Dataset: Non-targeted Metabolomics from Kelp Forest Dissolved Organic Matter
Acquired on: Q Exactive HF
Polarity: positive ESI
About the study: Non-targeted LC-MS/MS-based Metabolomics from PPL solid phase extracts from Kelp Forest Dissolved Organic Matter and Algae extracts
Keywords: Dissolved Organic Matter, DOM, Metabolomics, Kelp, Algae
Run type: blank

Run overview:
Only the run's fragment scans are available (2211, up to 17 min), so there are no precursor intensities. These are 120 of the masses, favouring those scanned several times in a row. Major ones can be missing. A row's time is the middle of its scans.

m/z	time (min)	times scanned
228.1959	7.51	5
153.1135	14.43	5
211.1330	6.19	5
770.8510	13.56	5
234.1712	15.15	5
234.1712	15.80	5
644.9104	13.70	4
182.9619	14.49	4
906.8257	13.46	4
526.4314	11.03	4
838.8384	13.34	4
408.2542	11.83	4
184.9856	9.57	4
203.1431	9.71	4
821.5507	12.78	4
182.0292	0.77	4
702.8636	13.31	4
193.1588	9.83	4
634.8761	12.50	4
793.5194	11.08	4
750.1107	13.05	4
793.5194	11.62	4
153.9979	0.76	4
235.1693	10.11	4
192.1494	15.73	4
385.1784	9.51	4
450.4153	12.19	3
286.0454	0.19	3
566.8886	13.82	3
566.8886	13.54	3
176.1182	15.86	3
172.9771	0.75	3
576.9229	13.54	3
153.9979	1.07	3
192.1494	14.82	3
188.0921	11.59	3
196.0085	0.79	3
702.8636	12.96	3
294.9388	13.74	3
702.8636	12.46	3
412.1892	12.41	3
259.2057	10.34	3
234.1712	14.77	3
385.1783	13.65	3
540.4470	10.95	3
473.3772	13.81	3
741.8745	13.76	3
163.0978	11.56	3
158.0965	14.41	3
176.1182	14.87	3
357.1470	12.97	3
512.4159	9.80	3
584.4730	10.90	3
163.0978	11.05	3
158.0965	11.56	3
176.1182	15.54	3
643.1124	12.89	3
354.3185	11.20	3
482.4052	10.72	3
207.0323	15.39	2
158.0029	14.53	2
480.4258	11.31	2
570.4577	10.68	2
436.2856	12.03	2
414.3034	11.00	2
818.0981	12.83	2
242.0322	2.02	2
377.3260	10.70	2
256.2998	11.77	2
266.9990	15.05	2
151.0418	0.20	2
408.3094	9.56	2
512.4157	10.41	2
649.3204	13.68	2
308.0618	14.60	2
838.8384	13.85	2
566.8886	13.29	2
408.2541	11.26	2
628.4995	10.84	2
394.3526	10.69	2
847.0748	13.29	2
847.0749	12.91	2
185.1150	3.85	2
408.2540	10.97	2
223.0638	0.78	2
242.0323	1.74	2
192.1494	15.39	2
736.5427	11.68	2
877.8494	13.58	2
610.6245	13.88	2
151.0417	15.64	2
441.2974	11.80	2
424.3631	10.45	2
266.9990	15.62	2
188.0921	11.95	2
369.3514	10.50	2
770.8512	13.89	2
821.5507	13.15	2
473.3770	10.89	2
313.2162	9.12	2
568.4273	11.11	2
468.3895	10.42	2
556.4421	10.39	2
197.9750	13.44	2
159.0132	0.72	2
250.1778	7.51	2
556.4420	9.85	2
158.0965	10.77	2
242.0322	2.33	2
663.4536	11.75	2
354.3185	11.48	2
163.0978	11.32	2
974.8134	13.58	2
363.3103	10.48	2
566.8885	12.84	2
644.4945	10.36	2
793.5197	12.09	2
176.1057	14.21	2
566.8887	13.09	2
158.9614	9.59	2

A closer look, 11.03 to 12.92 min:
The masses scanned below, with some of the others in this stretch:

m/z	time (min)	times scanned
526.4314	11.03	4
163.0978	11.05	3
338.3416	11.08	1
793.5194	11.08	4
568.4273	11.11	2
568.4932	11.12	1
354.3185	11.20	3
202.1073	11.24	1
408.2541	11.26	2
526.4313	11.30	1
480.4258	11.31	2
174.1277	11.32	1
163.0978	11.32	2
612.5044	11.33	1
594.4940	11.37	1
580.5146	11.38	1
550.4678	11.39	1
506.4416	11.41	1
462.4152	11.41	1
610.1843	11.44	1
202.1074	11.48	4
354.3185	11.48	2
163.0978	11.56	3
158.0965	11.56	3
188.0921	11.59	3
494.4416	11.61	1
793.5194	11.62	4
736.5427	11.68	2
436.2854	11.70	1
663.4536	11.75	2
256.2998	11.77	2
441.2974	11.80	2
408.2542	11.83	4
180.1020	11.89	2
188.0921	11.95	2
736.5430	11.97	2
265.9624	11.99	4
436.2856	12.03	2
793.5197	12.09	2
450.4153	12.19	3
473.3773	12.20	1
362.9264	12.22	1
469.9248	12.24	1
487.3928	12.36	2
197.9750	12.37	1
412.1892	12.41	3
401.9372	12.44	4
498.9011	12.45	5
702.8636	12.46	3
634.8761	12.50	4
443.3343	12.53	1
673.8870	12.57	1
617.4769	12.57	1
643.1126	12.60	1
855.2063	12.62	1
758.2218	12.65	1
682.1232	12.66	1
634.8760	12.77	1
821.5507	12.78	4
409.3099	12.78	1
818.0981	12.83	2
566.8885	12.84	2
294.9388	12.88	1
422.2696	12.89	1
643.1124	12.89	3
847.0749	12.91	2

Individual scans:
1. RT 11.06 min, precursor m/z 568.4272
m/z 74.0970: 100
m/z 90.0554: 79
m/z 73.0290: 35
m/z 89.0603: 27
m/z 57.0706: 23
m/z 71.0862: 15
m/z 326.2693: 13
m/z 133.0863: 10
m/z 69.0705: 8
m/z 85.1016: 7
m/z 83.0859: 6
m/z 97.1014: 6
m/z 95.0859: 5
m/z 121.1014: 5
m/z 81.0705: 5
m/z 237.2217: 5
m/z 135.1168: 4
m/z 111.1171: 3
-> No formula scored well. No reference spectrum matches.

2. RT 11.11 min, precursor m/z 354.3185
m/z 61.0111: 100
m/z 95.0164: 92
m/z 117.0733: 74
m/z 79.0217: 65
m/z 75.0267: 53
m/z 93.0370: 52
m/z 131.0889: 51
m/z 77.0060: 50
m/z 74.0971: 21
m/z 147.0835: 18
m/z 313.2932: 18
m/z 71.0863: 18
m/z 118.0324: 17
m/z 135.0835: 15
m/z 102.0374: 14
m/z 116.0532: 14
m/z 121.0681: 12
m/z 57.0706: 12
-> No formula scored well. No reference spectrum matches.

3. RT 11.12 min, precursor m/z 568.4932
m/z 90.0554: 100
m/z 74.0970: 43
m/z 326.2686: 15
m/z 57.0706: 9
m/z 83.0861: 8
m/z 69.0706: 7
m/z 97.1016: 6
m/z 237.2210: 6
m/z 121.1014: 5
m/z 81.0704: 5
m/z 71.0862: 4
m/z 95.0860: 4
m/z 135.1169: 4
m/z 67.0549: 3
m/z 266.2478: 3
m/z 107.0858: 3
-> [M+H]+ of C34H65NO5; a weak lead is CC(C)CCCCCCCCCCCC(=O)OC(CCCCCCCCCCCC(C)C)CC(=O)NCC(=O)O or something close to it.
Assigned peaks: 57.0706: C4H9+; 69.0706: C5H9+; 74.0970: C4H12N+; 81.0704: C6H9+; 83.0861: C6H11+; 90.0554: C3H8NO2+; 97.1016: C7H13+; 121.1014: C9H13+

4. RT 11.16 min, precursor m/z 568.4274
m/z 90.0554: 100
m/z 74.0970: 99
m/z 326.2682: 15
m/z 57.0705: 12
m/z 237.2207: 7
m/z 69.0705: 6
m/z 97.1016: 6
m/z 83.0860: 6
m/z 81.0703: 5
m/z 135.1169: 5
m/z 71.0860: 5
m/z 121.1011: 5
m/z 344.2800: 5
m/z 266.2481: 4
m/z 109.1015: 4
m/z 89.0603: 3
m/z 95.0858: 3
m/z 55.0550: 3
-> No formula scored well. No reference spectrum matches.

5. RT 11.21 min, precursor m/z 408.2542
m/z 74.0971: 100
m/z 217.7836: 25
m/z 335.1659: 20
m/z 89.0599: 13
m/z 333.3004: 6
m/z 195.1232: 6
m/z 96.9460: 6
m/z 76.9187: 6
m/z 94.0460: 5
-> Ranked ion formulas (unconfirmed): C26H34NO3+, score 0.33. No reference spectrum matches.

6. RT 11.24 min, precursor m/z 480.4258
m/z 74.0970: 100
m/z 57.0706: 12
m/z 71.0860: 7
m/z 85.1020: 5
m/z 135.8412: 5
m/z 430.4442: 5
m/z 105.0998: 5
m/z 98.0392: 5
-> Ion formula probably C26H58NO6+. Likely class: Organooxygen compounds.
Assigned peaks: 57.0706: C4H9+; 71.0860: C5H11+; 85.1020: C6H13+

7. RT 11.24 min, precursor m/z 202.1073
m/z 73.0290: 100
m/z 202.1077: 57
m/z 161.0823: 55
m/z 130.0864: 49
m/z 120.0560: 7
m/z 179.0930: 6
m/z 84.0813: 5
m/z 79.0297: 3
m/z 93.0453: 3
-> Ion formula probably C9H16NO4+. This spectrum alone may not be enough to confirm it.
Assigned peaks: 73.0290: C3H5O2+; 84.0813: C5H10N+; 130.0864: C6H12NO2+ (loss of C3H4O2); 161.0823: C7H13O4+ (loss of C2H3N); 202.1077: precursor

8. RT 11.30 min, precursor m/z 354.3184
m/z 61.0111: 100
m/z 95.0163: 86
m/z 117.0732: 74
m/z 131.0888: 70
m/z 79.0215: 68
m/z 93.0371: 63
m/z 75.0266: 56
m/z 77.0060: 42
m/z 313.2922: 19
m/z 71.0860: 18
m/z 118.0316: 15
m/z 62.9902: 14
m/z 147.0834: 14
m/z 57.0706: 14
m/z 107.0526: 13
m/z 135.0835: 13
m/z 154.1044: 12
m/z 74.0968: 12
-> No formula scored well. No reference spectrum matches.

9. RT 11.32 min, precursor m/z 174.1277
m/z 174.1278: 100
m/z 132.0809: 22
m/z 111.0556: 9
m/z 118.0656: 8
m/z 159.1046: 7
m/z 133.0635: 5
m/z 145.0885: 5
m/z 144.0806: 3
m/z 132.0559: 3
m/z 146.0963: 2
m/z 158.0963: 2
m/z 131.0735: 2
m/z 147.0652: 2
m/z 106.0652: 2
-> [M+H]+ of C12H15N, probably 2,2,4-Trimethyl-1,2-dihydroquinoline, CC1=CC(C)(C)Nc2ccccc21.
Structure candidates for C12H15N [M+H]+, most likely first: 0.84 2,2,4-Trimethyl-1,2-dihydroquinoline, CC1=CC(C)(C)Nc2ccccc21; 0.16 something else
Assigned peaks: 106.0652: C7H8N+ (loss of C5H8); 118.0656: C8H8N+ (loss of C4H8); 132.0809: C9H10N+ (loss of C3H6); 144.0806: C10H10N+ (loss of C2H6); 145.0885: C10H11N+•; 146.0963: C10H12N+ (loss of C2H4); 158.0963: C11H12N+ (loss of CH4); 159.1046: C11H13N+•; 174.1278: precursor

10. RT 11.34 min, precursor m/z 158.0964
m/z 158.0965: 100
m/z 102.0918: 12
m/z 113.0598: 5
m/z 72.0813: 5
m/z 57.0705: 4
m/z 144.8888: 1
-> No formula scored well. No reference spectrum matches.

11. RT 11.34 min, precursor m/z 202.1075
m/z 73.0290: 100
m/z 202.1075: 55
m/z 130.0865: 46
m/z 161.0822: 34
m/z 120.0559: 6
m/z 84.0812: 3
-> Composition C9H16NO4+; not identified further. This scan alone may not settle the call.
Assigned peaks: 73.0290: C3H5O2+; 130.0865: C6H12NO2+ (loss of C3H4O2); 161.0822: C7H13O4+ (loss of C2H3N); 202.1075: precursor

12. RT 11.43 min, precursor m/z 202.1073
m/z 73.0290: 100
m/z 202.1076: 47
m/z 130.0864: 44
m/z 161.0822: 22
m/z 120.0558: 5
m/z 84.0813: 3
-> Composition C9H16NO4+; not identified further. This scan alone may not settle the call.
Assigned peaks: 73.0290: C3H5O2+; 130.0864: C6H12NO2+ (loss of C3H4O2); 161.0822: C7H13O4+ (loss of C2H3N); 202.1076: precursor

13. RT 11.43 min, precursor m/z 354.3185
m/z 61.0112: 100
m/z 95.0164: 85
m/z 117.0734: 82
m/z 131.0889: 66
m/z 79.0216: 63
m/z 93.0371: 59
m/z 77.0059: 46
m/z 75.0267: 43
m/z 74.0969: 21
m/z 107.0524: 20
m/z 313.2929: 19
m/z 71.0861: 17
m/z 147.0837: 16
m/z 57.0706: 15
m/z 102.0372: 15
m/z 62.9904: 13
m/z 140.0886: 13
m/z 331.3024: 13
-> No formula scored well. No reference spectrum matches.

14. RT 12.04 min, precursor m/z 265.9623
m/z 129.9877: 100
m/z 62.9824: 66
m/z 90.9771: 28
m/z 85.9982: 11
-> Likely inorganic or metal-containing ion.

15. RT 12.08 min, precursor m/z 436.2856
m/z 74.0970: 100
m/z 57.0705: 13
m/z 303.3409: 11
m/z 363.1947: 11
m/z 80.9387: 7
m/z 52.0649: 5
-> Ranked ion formulas (unconfirmed): C28H38NO3+, score 0.16. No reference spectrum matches.

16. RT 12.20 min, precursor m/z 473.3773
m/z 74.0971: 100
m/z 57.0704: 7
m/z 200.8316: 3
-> Ranked ion formulas (unconfirmed): C26H53N2O3S+, score 0.28. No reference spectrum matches.

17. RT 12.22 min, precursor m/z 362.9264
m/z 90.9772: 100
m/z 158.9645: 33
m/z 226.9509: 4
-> Likely salt cluster ion.

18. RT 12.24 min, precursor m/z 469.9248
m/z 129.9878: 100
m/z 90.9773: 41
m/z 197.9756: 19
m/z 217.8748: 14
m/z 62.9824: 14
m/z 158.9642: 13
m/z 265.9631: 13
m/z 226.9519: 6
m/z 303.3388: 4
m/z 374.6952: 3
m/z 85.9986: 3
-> Likely inorganic or metal-containing ion.

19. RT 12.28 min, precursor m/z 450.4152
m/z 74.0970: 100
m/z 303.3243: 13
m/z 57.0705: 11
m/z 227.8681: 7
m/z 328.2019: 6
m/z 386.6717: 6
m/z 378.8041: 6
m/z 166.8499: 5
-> No formula scored well. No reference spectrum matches.

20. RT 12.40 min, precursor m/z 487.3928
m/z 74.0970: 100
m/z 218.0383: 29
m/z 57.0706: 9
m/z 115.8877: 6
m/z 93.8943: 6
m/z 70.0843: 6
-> Ranked ion formulas (unconfirmed): C27H55N2O3S+, score 0.10. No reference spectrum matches.

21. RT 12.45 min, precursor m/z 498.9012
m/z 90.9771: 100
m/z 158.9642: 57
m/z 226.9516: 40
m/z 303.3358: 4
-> Likely salt cluster ion.

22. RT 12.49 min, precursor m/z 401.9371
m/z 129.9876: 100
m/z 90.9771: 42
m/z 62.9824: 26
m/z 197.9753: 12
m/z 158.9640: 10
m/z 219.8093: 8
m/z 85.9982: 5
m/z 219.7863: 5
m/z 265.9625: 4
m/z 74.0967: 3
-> Likely inorganic or metal-containing ion.

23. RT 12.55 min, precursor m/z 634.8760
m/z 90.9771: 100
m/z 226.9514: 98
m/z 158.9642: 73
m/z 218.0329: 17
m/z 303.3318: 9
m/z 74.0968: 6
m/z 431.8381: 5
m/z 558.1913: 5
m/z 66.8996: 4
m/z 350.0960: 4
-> Likely salt cluster ion.

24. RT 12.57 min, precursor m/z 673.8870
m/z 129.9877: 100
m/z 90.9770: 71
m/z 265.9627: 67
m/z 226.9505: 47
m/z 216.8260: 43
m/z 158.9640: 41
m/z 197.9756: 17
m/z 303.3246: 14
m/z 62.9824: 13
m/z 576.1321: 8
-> Likely inorganic or metal-containing ion.

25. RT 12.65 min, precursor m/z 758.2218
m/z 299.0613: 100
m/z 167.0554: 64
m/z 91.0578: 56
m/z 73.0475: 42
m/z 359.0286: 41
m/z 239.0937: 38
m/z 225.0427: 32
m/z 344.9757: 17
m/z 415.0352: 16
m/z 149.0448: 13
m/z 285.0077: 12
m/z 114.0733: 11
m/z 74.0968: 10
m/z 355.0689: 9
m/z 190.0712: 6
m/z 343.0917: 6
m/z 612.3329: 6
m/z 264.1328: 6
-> Likely siloxane background ion.

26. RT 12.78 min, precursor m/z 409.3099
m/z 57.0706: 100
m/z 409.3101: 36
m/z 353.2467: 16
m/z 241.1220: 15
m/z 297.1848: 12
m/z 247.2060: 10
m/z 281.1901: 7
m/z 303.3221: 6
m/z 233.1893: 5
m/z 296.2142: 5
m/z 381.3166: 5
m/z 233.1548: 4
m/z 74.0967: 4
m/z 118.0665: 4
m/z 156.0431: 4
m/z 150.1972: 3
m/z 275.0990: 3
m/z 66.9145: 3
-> Ion C28H41O2+, likely [M+H]+ of C28H40O2; structure open.
Structure candidates for C28H40O2 [M+H]+, most likely first: 0.48 CC(C)(C)C1=CC(=C2C=C(C(C)(C)C)C(=O)C(C(C)(C)C)=C2)C=C(C(C)(C)C)C1=O; 0.08 CC(C)(C)C1=CC(=C2C=C(C(C)(C)C)C=C(C(C)(C)C)C2=O)C(=O)C(C(C)(C)C)=C1; 0.05 CC(C)(C)C1=CC(=O)C=C(C(C)(C)C)C1=C1C(C(C)(C)C)=CC(=O)C=C1C(C)(C)C; 0.05 CC(C)(C)C1=CC(=C2C=C(C(C)(C)C)C(=O)C(C(C)(C)C)=C2)C(=O)C(C(C)(C)C)=C1; 0.04 CC(C)CC1=CC(=C2C=C(C(C)(C)C)C(=O)C(C(C)(C)C)=C2)C=C(CC(C)C)C1=O; 0.30 something else
Assigned peaks: 57.0706: C4H9+; 247.2060: C17H27O+; 281.1901: C20H25O+; 381.3166: C27H41O+ (loss of CO); 409.3101: precursor

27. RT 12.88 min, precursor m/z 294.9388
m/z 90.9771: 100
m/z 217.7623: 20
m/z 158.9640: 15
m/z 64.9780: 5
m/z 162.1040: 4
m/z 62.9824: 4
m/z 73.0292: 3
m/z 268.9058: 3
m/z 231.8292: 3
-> Likely salt cluster ion.

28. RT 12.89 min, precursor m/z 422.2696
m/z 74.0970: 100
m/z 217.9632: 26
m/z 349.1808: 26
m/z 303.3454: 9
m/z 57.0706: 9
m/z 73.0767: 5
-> Ranked ion formulas (unconfirmed): C27H36NO3+, score 0.26. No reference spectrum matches.

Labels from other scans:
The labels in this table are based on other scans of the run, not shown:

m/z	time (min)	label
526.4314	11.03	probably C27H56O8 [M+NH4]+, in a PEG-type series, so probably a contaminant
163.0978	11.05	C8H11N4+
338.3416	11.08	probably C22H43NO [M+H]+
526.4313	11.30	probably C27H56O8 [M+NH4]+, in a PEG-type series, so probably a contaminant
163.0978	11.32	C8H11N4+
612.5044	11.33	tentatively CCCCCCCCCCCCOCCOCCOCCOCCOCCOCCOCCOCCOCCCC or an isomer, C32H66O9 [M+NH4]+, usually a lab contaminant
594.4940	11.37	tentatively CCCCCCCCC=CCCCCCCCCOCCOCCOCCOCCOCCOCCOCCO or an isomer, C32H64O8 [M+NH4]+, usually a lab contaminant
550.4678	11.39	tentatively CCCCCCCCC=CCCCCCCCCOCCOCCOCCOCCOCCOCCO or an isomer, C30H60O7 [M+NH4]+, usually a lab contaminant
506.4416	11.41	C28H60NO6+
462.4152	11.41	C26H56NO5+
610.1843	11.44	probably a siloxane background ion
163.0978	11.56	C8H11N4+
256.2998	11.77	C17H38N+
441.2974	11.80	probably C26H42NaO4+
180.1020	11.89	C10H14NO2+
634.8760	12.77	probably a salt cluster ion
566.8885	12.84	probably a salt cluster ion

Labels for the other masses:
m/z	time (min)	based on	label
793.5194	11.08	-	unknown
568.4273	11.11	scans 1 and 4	unknown
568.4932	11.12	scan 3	tentatively CC(C)CCCCCCCCCCCC(=O)OC(CCCCCCCCCCCC(C)C)CC(=O)NCC(=O)O or an isomer, C34H65NO5 [M+H]+
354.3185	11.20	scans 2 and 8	unknown
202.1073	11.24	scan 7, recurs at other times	tentatively C9H16NO4+ (perhaps background, or a peak's tail)
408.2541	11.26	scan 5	unknown
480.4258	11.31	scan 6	tentatively C26H58NO6+, in a PEG-type series, so probably a contaminant
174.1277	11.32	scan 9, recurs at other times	likely 2,2,4-Trimethyl-1,2-dihydroquinoline, C12H15N [M+H]+, usually a lab contaminant (perhaps background, or a peak's tail)
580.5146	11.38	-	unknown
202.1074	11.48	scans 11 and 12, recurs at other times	probably C9H16NO4+ (perhaps background, or a peak's tail)
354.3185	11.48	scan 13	unknown
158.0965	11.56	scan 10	unknown
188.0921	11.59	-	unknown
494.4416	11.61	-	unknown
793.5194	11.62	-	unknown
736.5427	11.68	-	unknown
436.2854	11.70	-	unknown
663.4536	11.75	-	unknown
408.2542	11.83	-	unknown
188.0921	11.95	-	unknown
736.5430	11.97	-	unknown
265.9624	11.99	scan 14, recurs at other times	probably an inorganic or metal-containing ion (perhaps background, or a peak's tail)
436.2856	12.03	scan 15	unknown
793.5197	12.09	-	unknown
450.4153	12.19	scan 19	unknown
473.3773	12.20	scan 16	unknown
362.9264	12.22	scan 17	probably a salt cluster ion
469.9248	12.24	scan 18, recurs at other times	probably an inorganic or metal-containing ion (perhaps background, or a peak's tail)
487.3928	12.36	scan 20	unknown
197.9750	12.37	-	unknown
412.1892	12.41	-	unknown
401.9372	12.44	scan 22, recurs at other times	probably an inorganic or metal-containing ion (perhaps background, or a peak's tail)
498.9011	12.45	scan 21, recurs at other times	probably a salt cluster ion (perhaps background, or a peak's tail)
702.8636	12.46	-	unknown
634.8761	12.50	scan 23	probably a salt cluster ion
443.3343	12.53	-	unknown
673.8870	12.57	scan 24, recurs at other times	probably an inorganic or metal-containing ion (perhaps background, or a peak's tail)
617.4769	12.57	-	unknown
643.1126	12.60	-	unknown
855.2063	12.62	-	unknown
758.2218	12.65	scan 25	probably a siloxane background ion
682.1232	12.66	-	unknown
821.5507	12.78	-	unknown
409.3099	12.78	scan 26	probably C28H40O2 [M+H]+
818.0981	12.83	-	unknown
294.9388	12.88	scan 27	probably a salt cluster ion
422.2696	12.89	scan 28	unknown
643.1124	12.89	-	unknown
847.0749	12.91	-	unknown